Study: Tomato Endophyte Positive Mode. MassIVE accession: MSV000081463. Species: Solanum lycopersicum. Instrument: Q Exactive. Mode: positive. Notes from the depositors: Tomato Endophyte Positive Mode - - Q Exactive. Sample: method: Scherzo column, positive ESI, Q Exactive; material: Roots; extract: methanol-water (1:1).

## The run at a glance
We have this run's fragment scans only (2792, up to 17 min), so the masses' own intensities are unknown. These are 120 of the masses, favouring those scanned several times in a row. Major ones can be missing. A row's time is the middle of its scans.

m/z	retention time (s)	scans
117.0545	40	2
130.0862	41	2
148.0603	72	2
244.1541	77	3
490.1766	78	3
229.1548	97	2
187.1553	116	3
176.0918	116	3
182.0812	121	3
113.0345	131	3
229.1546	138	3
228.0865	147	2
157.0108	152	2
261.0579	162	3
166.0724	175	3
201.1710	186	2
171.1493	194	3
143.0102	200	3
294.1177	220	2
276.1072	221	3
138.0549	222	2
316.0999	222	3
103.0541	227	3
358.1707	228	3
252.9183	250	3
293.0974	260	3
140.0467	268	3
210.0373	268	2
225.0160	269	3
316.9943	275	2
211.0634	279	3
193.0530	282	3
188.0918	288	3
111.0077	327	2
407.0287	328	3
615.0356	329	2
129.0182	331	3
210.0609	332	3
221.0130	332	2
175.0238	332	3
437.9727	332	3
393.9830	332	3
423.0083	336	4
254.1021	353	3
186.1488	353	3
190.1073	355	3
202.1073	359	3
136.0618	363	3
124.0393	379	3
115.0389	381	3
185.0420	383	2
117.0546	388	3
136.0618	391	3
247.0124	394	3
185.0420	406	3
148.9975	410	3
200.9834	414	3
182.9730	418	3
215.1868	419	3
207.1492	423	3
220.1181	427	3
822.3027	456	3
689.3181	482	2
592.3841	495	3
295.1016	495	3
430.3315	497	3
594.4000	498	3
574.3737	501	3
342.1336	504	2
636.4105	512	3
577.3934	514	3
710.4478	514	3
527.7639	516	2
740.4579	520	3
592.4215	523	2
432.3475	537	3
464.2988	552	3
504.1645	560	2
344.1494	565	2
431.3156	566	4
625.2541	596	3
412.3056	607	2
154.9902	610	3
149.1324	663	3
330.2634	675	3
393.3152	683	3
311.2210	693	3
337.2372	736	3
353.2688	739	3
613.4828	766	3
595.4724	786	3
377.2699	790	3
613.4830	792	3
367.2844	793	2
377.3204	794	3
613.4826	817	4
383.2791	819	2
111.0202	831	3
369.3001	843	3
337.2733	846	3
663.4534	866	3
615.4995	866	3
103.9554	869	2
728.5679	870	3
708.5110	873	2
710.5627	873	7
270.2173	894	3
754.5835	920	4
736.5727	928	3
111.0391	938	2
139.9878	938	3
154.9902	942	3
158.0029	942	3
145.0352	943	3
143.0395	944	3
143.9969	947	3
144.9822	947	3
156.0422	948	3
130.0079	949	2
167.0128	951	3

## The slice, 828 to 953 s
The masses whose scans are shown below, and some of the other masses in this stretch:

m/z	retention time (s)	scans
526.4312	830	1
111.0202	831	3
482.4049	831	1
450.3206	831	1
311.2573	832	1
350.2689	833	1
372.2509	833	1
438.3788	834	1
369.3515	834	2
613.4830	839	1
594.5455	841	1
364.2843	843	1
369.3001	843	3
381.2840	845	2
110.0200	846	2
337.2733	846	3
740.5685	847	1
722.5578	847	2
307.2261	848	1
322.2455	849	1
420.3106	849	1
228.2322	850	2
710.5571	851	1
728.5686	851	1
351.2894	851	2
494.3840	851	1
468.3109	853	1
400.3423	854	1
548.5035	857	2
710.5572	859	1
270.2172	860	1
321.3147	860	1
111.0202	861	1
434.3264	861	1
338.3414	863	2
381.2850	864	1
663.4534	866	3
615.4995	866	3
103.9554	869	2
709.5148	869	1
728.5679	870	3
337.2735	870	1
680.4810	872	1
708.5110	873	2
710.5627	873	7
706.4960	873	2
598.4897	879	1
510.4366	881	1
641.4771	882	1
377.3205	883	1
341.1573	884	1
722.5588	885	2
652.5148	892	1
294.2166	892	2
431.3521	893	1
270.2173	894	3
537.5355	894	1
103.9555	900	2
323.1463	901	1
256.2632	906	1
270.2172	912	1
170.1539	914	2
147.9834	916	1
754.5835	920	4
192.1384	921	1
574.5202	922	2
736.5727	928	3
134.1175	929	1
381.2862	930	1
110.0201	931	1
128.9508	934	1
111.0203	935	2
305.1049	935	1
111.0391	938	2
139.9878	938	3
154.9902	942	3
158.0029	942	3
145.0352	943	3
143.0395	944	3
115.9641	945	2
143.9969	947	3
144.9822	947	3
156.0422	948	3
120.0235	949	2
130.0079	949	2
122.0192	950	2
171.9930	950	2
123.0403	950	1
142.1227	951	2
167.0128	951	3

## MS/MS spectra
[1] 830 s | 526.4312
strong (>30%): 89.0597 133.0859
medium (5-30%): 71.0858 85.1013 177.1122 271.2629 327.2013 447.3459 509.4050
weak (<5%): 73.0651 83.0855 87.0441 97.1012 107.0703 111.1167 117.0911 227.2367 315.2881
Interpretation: Likely formula C27H56O8 ([M+NH4]+, ion C27H60NO8+).
Possible structures for C27H56O8 [M+NH4]+ (probability):
CCCCCCCCCCCCCOCCOCCOCCOCCOCCOCCOCCO 19%
CCCCCCCCCCCC(C)OCCOCCOCCOCCOCCOCCOCCO (in silico) 10%
other 71%
Peak formulas, by exact mass:
71.0858: C5H11+
73.0651: C4H9O+
83.0855: C6H11+
85.1013: C6H13+
97.1012: C7H13+
107.0703: C4H11O3+
117.0911: C6H13O2+
271.2629: C17H35O2+
327.2013: C14H31O8+
509.4050: C27H57O8+ loss of NH3

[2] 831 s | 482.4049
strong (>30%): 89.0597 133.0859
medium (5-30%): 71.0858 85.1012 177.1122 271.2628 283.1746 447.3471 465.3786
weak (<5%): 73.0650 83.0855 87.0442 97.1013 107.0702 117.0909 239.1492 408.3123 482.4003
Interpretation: Likely formula C25H52O7 ([M+NH4]+, ion C25H56NO7+).
Peak formulas, by exact mass:
71.0858: C5H11+
73.0650: C4H9O+
85.1012: C6H13+
97.1013: C7H13+
107.0702: C4H11O3+
283.1746: C12H27O7+
465.3786: C25H53O7+ loss of NH3
482.4003: C25H56NO7+ (precursor)

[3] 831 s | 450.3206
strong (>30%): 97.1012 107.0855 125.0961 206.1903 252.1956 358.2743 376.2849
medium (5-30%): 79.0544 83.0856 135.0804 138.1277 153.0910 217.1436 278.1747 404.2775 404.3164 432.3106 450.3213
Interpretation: The ion is C26H44NO5+.
Peak formulas, by exact mass:
79.0544: C6H7+
83.0856: C6H11+
97.1012: C7H13+
107.0855: C8H11+
125.0961: C8H13O+
135.0804: C9H11O+
138.1277: C9H16N+
153.0910: C9H13O2+
206.1903: C14H24N+
217.1436: C11H21O4+
252.1956: C15H26NO2+
278.1747: C16H24NO3+
358.2743: C23H36NO2+ loss of C3H8O3
376.2849: C23H38NO3+ loss of C3H6O2
404.3164: C25H42NO3+ loss of CH2O2
432.3106: C26H42NO4+ loss of H2O
450.3213: C26H44NO5+ (precursor)

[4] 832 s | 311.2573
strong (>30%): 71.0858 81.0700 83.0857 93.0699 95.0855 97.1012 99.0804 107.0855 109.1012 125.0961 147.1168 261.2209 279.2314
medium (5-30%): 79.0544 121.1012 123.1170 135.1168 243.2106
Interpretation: Tentatively the lipid FA 18:2;O methyl ester (C19H34O3, [M+H]+).
Peak formulas, by exact mass:
71.0858: C5H11+
79.0544: C6H7+
81.0700: C6H9+
83.0857: C6H11+
93.0699: C7H9+
95.0855: C7H11+
97.1012: C7H13+
99.0804: C6H11O+
107.0855: C8H11+
109.1012: C8H13+
121.1012: C9H13+
123.1170: C9H15+
125.0961: C8H13O+
135.1168: C10H15+
147.1168: C11H15+
243.2106: C18H27+
261.2209: C18H29O+
279.2314: C18H31O2+ loss of CH4O

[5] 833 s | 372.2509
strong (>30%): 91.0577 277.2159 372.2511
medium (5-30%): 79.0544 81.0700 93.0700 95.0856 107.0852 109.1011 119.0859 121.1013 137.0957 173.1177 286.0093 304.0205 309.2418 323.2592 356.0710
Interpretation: Likely formula C21H35NO3 ([M+Na]+, ion C21H35NNaO3+). This ion alone may not settle the call.
Peak formulas, by exact mass:
79.0544: C6H7+
81.0700: C6H9+
93.0700: C7H9+
95.0856: C7H11+
107.0852: C8H11+
109.1011: C8H13+
119.0859: C9H11+
121.1013: C9H13+
137.0957: C9H13O+
173.1177: C9H17O3+
277.2159: C18H29O2+ loss of C3H6NNaO
309.2418: C19H33O3+ loss of C2H2NNa
323.2592: C20H35O3+ loss of CNNa
372.2511: C21H35NNaO3+ (precursor)

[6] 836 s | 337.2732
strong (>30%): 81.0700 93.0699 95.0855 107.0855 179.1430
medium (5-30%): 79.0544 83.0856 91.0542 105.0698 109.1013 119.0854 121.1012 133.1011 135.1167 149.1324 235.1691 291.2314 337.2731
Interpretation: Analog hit: FA 20:2 | [M+H]+ | delta +27.9949 | +CO. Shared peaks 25, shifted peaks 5. Ion C21H37O3+, neutral C21H36O3. The scaffold is a hypothesis.
Peak formulas, by exact mass:
79.0544: C6H7+
81.0700: C6H9+
83.0856: C6H11+
91.0542: C7H7+
93.0699: C7H9+
95.0855: C7H11+
105.0698: C8H9+
107.0855: C8H11+
109.1013: C8H13+
119.0854: C9H11+
121.1012: C9H13+
133.1011: C10H13+
135.1167: C10H15+
149.1324: C11H17+
179.1430: C12H19O+
337.2731: C21H37O3+ (precursor)

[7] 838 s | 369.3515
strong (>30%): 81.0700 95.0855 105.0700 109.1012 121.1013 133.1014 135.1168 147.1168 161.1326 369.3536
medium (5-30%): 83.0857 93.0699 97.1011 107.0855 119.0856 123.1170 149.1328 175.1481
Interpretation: The ion is C27H45+. Likely class: Steroids and steroid derivatives.
Peak formulas, by exact mass:
81.0700: C6H9+
83.0857: C6H11+
93.0699: C7H9+
95.0855: C7H11+
97.1011: C7H13+
105.0700: C8H9+
107.0855: C8H11+
109.1012: C8H13+
119.0856: C9H11+
121.1013: C9H13+
123.1170: C9H15+
133.1014: C10H13+
135.1168: C10H15+
147.1168: C11H15+
149.1328: C11H17+
161.1326: C12H17+
175.1481: C13H19+
369.3536: C27H45+ (precursor)

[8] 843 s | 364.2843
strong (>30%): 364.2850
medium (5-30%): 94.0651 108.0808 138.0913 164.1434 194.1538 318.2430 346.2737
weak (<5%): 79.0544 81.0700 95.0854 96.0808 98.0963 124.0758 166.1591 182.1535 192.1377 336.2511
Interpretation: The ion is C22H38NO3+.
Peak formulas, by exact mass:
79.0544: C6H7+
81.0700: C6H9+
94.0651: C6H8N+
95.0854: C7H11+
96.0808: C6H10N+
98.0963: C6H12N+
108.0808: C7H10N+
124.0758: C7H10NO+
138.0913: C8H12NO+
164.1434: C11H18N+
166.1591: C11H20N+
182.1535: C11H20NO+
192.1377: C12H18NO+
194.1538: C12H20NO+
318.2430: C20H32NO2+ loss of C2H6O
346.2737: C22H36NO2+ loss of H2O
364.2850: C22H38NO3+ (precursor)

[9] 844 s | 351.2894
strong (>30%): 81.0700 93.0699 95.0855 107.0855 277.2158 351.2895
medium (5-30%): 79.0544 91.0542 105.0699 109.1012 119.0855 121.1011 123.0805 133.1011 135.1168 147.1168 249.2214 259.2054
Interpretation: Level 3: related to FA 18:3;O, with +C4H8 (+56.0626 Da). (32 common, 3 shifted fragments) So [M+H]+ of C22H38O3. The scaffold is a hypothesis.
Peak formulas, by exact mass:
79.0544: C6H7+
81.0700: C6H9+
91.0542: C7H7+
93.0699: C7H9+
95.0855: C7H11+
105.0699: C8H9+
107.0855: C8H11+
109.1012: C8H13+
119.0855: C9H11+
121.1011: C9H13+
123.0805: C8H11O+
133.1011: C10H13+
135.1168: C10H15+
147.1168: C11H15+
249.2214: C17H29O+
277.2158: C18H29O2+ loss of C4H10O
351.2895: C22H39O3+ (precursor)

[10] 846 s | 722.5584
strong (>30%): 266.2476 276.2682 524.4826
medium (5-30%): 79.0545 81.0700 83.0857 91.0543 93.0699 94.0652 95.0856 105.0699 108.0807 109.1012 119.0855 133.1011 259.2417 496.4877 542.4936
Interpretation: Tentatively the lipid HexCer 36:4;O2 (C42H75NO8, [M+H]+).
Peak formulas, by exact mass:
79.0545: C6H7+
81.0700: C6H9+
83.0857: C6H11+
91.0543: C7H7+
93.0699: C7H9+
94.0652: C6H8N+
95.0856: C7H11+
105.0699: C8H9+
108.0807: C7H10N+
109.1012: C8H13+
119.0855: C9H11+
133.1011: C10H13+
259.2417: C19H31+
266.2476: C17H32NO+
276.2682: C19H34N+
496.4877: C35H62N+
524.4826: C36H62NO+
542.4936: C36H64NO2+

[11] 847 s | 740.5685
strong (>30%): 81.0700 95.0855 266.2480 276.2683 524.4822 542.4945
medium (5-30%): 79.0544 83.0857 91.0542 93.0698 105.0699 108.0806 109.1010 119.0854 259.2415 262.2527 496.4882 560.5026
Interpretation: Tentatively the lipid HexCer 36:3;O3 (C42H77NO9, [M+H]+).
Peak formulas, by exact mass:
79.0544: C6H7+
81.0700: C6H9+
83.0857: C6H11+
91.0542: C7H7+
93.0698: C7H9+
95.0855: C7H11+
105.0699: C8H9+
108.0806: C7H10N+
109.1010: C8H13+
119.0854: C9H11+
259.2415: C19H31+
262.2527: C18H32N+
266.2480: C17H32NO+
276.2683: C19H34N+
496.4882: C35H62N+
542.4945: C36H64NO2+
560.5026: C36H66NO3+

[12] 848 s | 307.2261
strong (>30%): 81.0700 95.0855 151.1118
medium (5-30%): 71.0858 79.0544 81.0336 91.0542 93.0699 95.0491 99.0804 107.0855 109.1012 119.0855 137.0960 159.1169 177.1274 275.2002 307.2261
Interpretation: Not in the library, but it fragments like FA 18:3;O offset by +12.0000 = +C. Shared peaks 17, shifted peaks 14. Likely C19H30O3, observed as [M+H]+. The link is tentative.
Peak formulas, by exact mass:
71.0858: C5H11+
79.0544: C6H7+
81.0336: C5H5O+
81.0700: C6H9+
91.0542: C7H7+
93.0699: C7H9+
95.0491: C6H7O+
95.0855: C7H11+
99.0804: C6H11O+
107.0855: C8H11+
109.1012: C8H13+
119.0855: C9H11+
137.0960: C9H13O+
151.1118: C10H15O+
159.1169: C12H15+
177.1274: C12H17O+
307.2261: C19H31O3+ (precursor)

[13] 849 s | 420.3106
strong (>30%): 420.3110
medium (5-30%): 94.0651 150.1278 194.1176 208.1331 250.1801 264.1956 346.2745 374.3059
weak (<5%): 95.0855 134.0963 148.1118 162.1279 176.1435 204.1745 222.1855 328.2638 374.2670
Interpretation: The ion is C25H42NO4+.
Peak formulas, by exact mass:
94.0651: C6H8N+
95.0855: C7H11+
134.0963: C9H12N+
148.1118: C10H14N+
150.1278: C10H16N+
162.1279: C11H16N+
176.1435: C12H18N+
194.1176: C11H16NO2+
204.1745: C14H22N+
208.1331: C12H18NO2+
222.1855: C14H24NO+
250.1801: C15H24NO2+
264.1956: C16H26NO2+
328.2638: C22H34NO+ loss of C3H8O3
346.2745: C22H36NO2+ loss of C3H6O2
374.3059: C24H40NO2+ loss of CH2O2
420.3110: C25H42NO4+ (precursor)

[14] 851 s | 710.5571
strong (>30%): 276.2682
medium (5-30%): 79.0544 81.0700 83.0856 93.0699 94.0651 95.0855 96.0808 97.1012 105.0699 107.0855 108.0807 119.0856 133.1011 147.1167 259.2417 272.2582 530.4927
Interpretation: The ion is C41H76NO8+.
Peak formulas, by exact mass:
79.0544: C6H7+
81.0700: C6H9+
83.0856: C6H11+
93.0699: C7H9+
94.0651: C6H8N+
95.0855: C7H11+
96.0808: C6H10N+
97.1012: C7H13+
105.0699: C8H9+
107.0855: C8H11+
108.0807: C7H10N+
119.0856: C9H11+
133.1011: C10H13+
147.1167: C11H15+
259.2417: C19H31+
272.2582: C16H34NO2+
276.2682: C19H34N+
530.4927: C35H64NO2+

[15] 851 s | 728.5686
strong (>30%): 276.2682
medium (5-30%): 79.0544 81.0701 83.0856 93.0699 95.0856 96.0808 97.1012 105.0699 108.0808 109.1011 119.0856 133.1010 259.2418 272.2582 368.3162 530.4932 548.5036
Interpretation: [M+H]+ of HexCer 35:2;O3, C41H77NO9.
Peak formulas, by exact mass:
79.0544: C6H7+
81.0701: C6H9+
83.0856: C6H11+
93.0699: C7H9+
95.0856: C7H11+
96.0808: C6H10N+
97.1012: C7H13+
105.0699: C8H9+
108.0808: C7H10N+
109.1011: C8H13+
119.0856: C9H11+
133.1010: C10H13+
259.2418: C19H31+
272.2582: C16H34NO2+
276.2682: C19H34N+
368.3162: C22H42NO3+
530.4932: C35H64NO2+
548.5036: C35H66NO3+

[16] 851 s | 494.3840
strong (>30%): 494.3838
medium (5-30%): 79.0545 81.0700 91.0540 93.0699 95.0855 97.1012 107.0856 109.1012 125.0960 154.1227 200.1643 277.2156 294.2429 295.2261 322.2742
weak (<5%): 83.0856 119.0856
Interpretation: Best ion formula, uncertain: C29H52NO5+.
Peak formulas, by exact mass:
79.0545: C6H7+
81.0700: C6H9+
83.0856: C6H11+
91.0540: C7H7+
93.0699: C7H9+
95.0855: C7H11+
97.1012: C7H13+
107.0856: C8H11+
109.1012: C8H13+
119.0856: C9H11+
125.0960: C8H13O+
154.1227: C9H16NO+
200.1643: C11H22NO2+
277.2156: C18H29O2+
294.2429: C18H32NO2+
295.2261: C18H31O3+
322.2742: C20H36NO2+
494.3838: C29H52NO5+ (precursor)

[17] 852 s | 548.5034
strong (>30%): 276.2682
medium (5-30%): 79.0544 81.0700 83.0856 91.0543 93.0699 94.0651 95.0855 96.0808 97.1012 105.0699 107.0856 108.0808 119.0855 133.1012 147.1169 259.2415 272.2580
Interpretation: The ion is C35H66NO3+.
Peak formulas, by exact mass:
79.0544: C6H7+
81.0700: C6H9+
83.0856: C6H11+
91.0543: C7H7+
93.0699: C7H9+
94.0651: C6H8N+
95.0855: C7H11+
96.0808: C6H10N+
97.1012: C7H13+
105.0699: C8H9+
107.0856: C8H11+
108.0808: C7H10N+
119.0855: C9H11+
133.1012: C10H13+
147.1169: C11H15+
259.2415: C19H31+
272.2580: C16H34NO2+
276.2682: C19H34N+

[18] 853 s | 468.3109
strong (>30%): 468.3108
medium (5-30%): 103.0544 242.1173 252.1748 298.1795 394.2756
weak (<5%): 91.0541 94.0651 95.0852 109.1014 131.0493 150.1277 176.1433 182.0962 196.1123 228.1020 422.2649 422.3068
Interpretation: Likely formula C29H41NO4 ([M+H]+, ion C29H42NO4+).
Peak formulas, by exact mass:
91.0541: C7H7+
94.0651: C6H8N+
95.0852: C7H11+
103.0544: C8H7+
109.1014: C8H13+
131.0493: C9H7O+
150.1277: C10H16N+
176.1433: C12H18N+
182.0962: C13H12N+
196.1123: C14H14N+
228.1020: C14H14NO2+
242.1173: C15H16NO2+
252.1748: C18H22N+
298.1795: C19H24NO2+
394.2756: C26H36NO2+ loss of C3H6O2
422.3068: C28H40NO2+ loss of CH2O2
468.3108: C29H42NO4+ (precursor)

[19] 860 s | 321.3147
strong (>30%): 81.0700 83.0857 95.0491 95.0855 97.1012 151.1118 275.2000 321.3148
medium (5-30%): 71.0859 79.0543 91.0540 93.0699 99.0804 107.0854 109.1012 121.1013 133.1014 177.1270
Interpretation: The ion is C22H41O+.
Peak formulas, by exact mass:
71.0859: C5H11+
79.0543: C6H7+
81.0700: C6H9+
83.0857: C6H11+
91.0540: C7H7+
93.0699: C7H9+
95.0491: C6H7O+
95.0855: C7H11+
97.1012: C7H13+
99.0804: C6H11O+
107.0854: C8H11+
109.1012: C8H13+
121.1013: C9H13+
133.1014: C10H13+
151.1118: C10H15O+
321.3148: C22H41O+ (precursor)

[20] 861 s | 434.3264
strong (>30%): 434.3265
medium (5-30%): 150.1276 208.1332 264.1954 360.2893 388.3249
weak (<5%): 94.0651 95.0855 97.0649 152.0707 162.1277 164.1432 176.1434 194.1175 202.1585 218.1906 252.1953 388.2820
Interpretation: Best ion formula, uncertain: C26H44NO4+.
Peak formulas, by exact mass:
94.0651: C6H8N+
95.0855: C7H11+
97.0649: C6H9O+
150.1276: C10H16N+
152.0707: C8H10NO2+
162.1277: C11H16N+
164.1432: C11H18N+
176.1434: C12H18N+
194.1175: C11H16NO2+
202.1585: C14H20N+
208.1332: C12H18NO2+
218.1906: C15H24N+
252.1953: C15H26NO2+
264.1954: C16H26NO2+
360.2893: C23H38NO2+ loss of C3H6O2
434.3265: C26H44NO4+ (precursor)

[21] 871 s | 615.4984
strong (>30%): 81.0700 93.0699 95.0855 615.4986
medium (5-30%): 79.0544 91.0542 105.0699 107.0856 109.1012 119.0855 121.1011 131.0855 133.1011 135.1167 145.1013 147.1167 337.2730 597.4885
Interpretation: The ion is C39H67O5+.
Peak formulas, by exact mass:
79.0544: C6H7+
81.0700: C6H9+
91.0542: C7H7+
93.0699: C7H9+
95.0855: C7H11+
105.0699: C8H9+
107.0856: C8H11+
109.1012: C8H13+
119.0855: C9H11+
121.1011: C9H13+
131.0855: C10H11+
133.1011: C10H13+
135.1167: C10H15+
145.1013: C11H13+
147.1167: C11H15+
337.2730: C21H37O3+
597.4885: C39H65O4+ loss of H2O
615.4986: C39H67O5+ (precursor)

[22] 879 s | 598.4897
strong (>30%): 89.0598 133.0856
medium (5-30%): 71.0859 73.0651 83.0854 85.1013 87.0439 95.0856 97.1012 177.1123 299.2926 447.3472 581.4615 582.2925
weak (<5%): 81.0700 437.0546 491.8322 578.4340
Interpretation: [M+NH4]+ of C31H64O9; a weak lead is CCCCCCCCCCCCCCCOCCOCCOCCOCCOCCOCCOCCOCCO or something close to it.
Peak formulas, by exact mass:
71.0859: C5H11+
73.0651: C4H9O+
81.0700: C6H9+
83.0854: C6H11+
85.1013: C6H13+
87.0439: C4H7O2+
95.0856: C7H11+
97.1012: C7H13+
581.4615: C31H65O9+ loss of NH3

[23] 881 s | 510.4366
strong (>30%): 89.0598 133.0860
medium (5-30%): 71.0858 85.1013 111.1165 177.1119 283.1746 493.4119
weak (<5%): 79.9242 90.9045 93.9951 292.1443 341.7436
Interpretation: Likely formula C27H56O7 ([M+NH4]+, ion C27H60NO7+).
Possible structures for C27H56O7 [M+NH4]+ (probability):
CCCCCCCCCCCCCCCOCCOCCOCCOCCOCCOCCO 50%
other 50%
Peak formulas, by exact mass:
71.0858: C5H11+
85.1013: C6H13+
111.1165: C8H15+
283.1746: C12H27O7+
493.4119: C27H57O7+ loss of NH3

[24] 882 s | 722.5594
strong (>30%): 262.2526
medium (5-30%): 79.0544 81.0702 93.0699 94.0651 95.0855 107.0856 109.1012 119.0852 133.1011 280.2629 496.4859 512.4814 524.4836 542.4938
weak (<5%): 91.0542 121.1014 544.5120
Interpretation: Tentatively the lipid HexCer 36:4;O2 (C42H75NO8, [M+H]+).
Peak formulas, by exact mass:
79.0544: C6H7+
81.0702: C6H9+
91.0542: C7H7+
93.0699: C7H9+
94.0651: C6H8N+
95.0855: C7H11+
107.0856: C8H11+
109.1012: C8H13+
119.0852: C9H11+
121.1014: C9H13+
133.1011: C10H13+
262.2526: C18H32N+
280.2629: C18H34NO+
496.4859: C35H62N+
512.4814: C35H62NO+
524.4836: C36H62NO+
542.4938: C36H64NO2+

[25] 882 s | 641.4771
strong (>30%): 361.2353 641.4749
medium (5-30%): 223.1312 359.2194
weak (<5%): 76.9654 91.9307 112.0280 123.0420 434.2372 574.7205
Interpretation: Best ion formula, uncertain: C40H65O6+. This ion alone may not settle the call.

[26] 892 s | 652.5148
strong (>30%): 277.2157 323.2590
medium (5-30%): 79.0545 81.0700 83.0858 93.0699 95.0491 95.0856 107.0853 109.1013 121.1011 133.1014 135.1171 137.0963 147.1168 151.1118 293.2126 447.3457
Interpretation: Candidate ion formulas, none certain: C38H70NO7+ 0.85. Under C38H70NO7+: assigned ions: 447.3457 C28H47O4+, 323.2590 C20H35O3+, 293.2126 C18H29O3+, 277.2157 C18H29O2+, 151.1118 C10H15O+, 147.1168 C11H15+, 137.0963 C9H13O+, 135.1171 C10H15+, 133.1014 C10H13+, 121.1011 C9H13+, 109.1013 C8H13+, 107.0853 C8H11+, 95.0856 C7H11+, 95.0491 C6H7O+, 93.0699 C7H9+, 83.0858 C6H11+, 81.0700 C6H9+, 79.0545 C6H7+. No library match.

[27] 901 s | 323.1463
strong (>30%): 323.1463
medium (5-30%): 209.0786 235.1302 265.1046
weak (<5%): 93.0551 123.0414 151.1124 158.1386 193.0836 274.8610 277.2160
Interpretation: Likely formula C15H24O6 ([M+Na]+, ion C15H24NaO6+).
Possible structures for C15H24O6 [M+Na]+ (probability):
C=CCOC1C(C2COC(C)(C)O2)OC2OC(C)(C)OC21 6%
C=CCC1(O)C(C2COC(C)(C)O2)OC2OC(C)(C)OC21 6%
C=CC1(O)C2OC(C)(C)OC2OC1(C)C1COC(C)(C)O1 3%
other 85%
Peak formulas, by exact mass:
93.0551: C3H9O3+
123.0414: C5H8NaO2+
151.1124: C10H15O+
193.0836: C9H14NaO3+
209.0786: C9H14NaO4+
235.1302: C12H20NaO3+ loss of C3H4O3
265.1046: C12H18NaO5+ loss of C3H6O
323.1463: C15H24NaO6+ (precursor)

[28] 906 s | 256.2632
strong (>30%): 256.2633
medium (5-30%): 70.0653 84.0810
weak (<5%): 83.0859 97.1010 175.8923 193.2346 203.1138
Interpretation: Likely formula C16H33NO ([M+H]+, ion C16H34NO+).
Possible structures for C16H33NO [M+H]+ (probability):
1-aminohexadec-3-en-2-ol, CCCCCCCCCCCCC=CC(O)CN 9%
2-(tetradec-1-enylamino)ethanol, CCCCCCCCCCCCC=CNCCO 3%
other 88%
Peak formulas, by exact mass:
70.0653: C4H8N+
83.0859: C6H11+
84.0810: C5H10N+
97.1010: C7H13+
256.2633: C16H34NO+ (precursor)

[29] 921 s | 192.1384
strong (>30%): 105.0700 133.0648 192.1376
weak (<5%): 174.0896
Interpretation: The ion is C12H18NO+.
Possible structures for C12H18NO [M]+ (probability):
trimethyl-[2-(4-methylphenyl)-2-oxoethyl]azanium, Cc1ccc(C(=O)C[N+](C)(C)C)cc1 39%
other 61%
Peak formulas, by exact mass:
105.0700: C8H9+ loss of C4H9NO
133.0648: C9H9O+ loss of C3H9N
192.1376: C12H18NO+ (precursor)

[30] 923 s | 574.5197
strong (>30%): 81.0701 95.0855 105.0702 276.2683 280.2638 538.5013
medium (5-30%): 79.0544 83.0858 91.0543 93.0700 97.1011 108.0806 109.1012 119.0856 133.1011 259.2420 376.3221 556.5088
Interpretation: Probably Cer 37:4;O2, C37H67NO3, as [M+H]+.
Peak formulas, by exact mass:
79.0544: C6H7+
81.0701: C6H9+
83.0858: C6H11+
91.0543: C7H7+
93.0700: C7H9+
95.0855: C7H11+
97.1011: C7H13+
105.0702: C8H9+
108.0806: C7H10N+
109.1012: C8H13+
119.0856: C9H11+
133.1011: C10H13+
259.2420: C19H31+
276.2683: C19H34N+
280.2638: C18H34NO+
376.3221: C24H42NO2+
556.5088: C37H66NO2+ loss of H2O

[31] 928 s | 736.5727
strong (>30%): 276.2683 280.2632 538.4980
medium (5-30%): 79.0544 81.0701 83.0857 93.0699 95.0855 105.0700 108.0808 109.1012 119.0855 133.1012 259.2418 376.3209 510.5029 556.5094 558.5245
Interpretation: Likely formula C43H77NO8 ([M+H]+, ion C43H78NO8+).
Peak formulas, by exact mass:
79.0544: C6H7+
81.0701: C6H9+
83.0857: C6H11+
93.0699: C7H9+
95.0855: C7H11+
105.0700: C8H9+
108.0808: C7H10N+
109.1012: C8H13+
119.0855: C9H11+
133.1012: C10H13+
259.2418: C19H31+
276.2683: C19H34N+
280.2632: C18H34NO+
376.3209: C24H42NO2+
510.5029: C36H64N+
538.4980: C37H64NO+
556.5094: C37H66NO2+
558.5245: C37H68NO2+

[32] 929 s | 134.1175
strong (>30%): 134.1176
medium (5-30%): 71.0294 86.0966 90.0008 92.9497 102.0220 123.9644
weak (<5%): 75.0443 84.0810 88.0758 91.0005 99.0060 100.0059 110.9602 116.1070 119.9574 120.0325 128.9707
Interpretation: Best ion formula, uncertain: C6H16NO2+.

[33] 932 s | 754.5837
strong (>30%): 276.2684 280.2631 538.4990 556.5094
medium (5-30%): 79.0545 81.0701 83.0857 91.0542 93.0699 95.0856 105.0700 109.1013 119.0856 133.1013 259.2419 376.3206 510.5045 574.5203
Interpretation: Likely formula C43H79NO9 ([M+H]+, ion C43H80NO9+).
Peak formulas, by exact mass:
79.0545: C6H7+
81.0701: C6H9+
83.0857: C6H11+
91.0542: C7H7+
93.0699: C7H9+
95.0856: C7H11+
105.0700: C8H9+
109.1013: C8H13+
119.0856: C9H11+
133.1013: C10H13+
259.2419: C19H31+
276.2684: C19H34N+
280.2631: C18H34NO+
376.3206: C24H42NO2+
510.5045: C36H64N+
556.5094: C37H66NO2+
574.5203: C37H68NO3+

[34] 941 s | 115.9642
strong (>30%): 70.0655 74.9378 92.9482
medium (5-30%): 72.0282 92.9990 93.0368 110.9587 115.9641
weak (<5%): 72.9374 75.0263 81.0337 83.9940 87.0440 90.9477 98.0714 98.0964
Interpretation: Likely inorganic or metal-containing ion. This scan alone may not settle the call.

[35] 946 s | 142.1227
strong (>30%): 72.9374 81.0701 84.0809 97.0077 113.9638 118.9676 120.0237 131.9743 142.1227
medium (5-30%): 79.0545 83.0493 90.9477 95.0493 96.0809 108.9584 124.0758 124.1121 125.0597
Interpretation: The ion is C8H16NO+.

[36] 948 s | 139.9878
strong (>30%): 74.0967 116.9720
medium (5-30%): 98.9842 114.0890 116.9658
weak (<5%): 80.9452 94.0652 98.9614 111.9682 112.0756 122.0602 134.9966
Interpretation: Likely inorganic or metal-containing ion. This scan alone may not settle the call.

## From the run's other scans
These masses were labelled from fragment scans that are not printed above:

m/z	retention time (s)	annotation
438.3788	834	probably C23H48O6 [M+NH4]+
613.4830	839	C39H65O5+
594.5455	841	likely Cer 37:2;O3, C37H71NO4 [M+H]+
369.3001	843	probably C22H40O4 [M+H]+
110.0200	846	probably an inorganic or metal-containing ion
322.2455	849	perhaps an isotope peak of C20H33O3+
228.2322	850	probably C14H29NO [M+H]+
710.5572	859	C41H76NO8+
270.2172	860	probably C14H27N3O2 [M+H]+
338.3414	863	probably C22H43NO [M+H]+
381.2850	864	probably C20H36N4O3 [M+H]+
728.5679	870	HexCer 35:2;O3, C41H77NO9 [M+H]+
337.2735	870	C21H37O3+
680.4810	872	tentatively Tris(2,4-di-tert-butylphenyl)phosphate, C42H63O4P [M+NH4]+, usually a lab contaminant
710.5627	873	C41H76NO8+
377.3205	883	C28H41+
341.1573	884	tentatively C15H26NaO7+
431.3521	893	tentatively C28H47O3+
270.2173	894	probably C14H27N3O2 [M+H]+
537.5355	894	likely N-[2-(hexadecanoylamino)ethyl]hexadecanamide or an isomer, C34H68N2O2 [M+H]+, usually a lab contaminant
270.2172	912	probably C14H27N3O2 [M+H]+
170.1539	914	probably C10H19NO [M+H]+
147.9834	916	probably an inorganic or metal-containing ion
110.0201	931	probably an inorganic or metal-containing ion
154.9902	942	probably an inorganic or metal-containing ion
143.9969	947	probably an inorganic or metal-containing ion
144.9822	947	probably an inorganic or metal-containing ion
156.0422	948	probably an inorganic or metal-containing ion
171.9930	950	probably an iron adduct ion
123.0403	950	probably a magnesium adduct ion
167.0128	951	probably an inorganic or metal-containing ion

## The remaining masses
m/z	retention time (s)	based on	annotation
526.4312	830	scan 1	probably C27H56O8 [M+NH4]+
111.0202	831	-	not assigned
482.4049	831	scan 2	probably C25H52O7 [M+NH4]+
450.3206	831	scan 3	C26H44NO5+
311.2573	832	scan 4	tentatively FA 18:2;O methyl ester, C19H34O3 [M+H]+
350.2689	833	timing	probably [M+H]+ of the molecule that gives 372.2509 (C21H35NO3)
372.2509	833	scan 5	probably C21H35NO3 [M+Na]+
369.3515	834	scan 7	C27H45+
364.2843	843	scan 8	C22H38NO3+
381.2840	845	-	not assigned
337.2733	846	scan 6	probably C21H36O3 [M+H]+
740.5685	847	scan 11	tentatively HexCer 36:3;O3, C42H77NO9 [M+H]+
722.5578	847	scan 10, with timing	tentatively HexCer 36:4;O2, C42H75NO8 [M+H]+, though it may just be [M+H-H2O]+ of the molecule that gives 740.5685 (tentatively HexCer 36:3;O3)
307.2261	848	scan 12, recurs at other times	probably C19H30O3 [M+H]+ (perhaps background, or a peak's tail)
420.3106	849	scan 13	C25H42NO4+
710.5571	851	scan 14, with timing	probably [M+H-H2O]+ of the molecule that gives 728.5686 (HexCer 35:2;O3)
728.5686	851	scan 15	HexCer 35:2;O3, C41H77NO9 [M+H]+
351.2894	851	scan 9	probably C22H38O3 [M+H]+
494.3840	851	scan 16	tentatively C29H52NO5+
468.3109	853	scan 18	probably C29H41NO4 [M+H]+
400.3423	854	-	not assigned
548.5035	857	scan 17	C35H66NO3+
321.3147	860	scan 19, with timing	probably [M+H-NH3]+ of the molecule that gives 338.3414 (C22H43NO)
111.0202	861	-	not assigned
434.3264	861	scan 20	tentatively C26H44NO4+
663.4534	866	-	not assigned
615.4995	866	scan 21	C39H67O5+
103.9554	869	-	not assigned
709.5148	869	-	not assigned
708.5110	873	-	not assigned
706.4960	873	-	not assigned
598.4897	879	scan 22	tentatively CCCCCCCCCCCCCCCOCCOCCOCCOCCOCCOCCOCCOCCO or an isomer, C31H64O9 [M+NH4]+, usually a lab contaminant
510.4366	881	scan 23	probably C27H56O7 [M+NH4]+
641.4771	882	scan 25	tentatively C40H65O6+
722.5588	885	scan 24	tentatively HexCer 36:4;O2, C42H75NO8 [M+H]+
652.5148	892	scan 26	not assigned
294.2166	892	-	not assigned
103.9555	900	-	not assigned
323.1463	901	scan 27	probably C15H24O6 [M+Na]+
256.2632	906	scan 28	probably C16H33NO [M+H]+
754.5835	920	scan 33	probably C43H79NO9 [M+H]+
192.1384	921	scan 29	C12H18NO+
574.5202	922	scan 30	likely Cer 37:4;O2, C37H67NO3 [M+H]+
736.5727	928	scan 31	probably C43H77NO8 [M+H]+
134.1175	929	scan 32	tentatively C6H16NO2+
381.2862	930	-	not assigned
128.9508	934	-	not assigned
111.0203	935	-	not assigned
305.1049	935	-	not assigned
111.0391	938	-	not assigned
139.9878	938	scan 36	probably an inorganic or metal-containing ion
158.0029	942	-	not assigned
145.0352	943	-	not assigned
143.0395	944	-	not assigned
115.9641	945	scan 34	probably an inorganic or metal-containing ion
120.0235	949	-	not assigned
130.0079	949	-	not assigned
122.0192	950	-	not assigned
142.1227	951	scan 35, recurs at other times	probably C8H16NO+ (perhaps background, or a peak's tail)

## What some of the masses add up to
- At 833 s, 2 masses probably come from one molecule, C21H35NO3: 372.2509 [M+Na]+ and 350.2689 [M+H]+.
- At 851 s, 2 masses probably come from one molecule, HexCer 35:2;O3 (C41H77NO9): 728.5686 [M+H]+ and 710.5571 [M+H-H2O]+.
- At 863 s, 2 masses probably come from one molecule, C22H43NO: 338.3414 [M+H]+ and 321.3147 [M+H-NH3]+.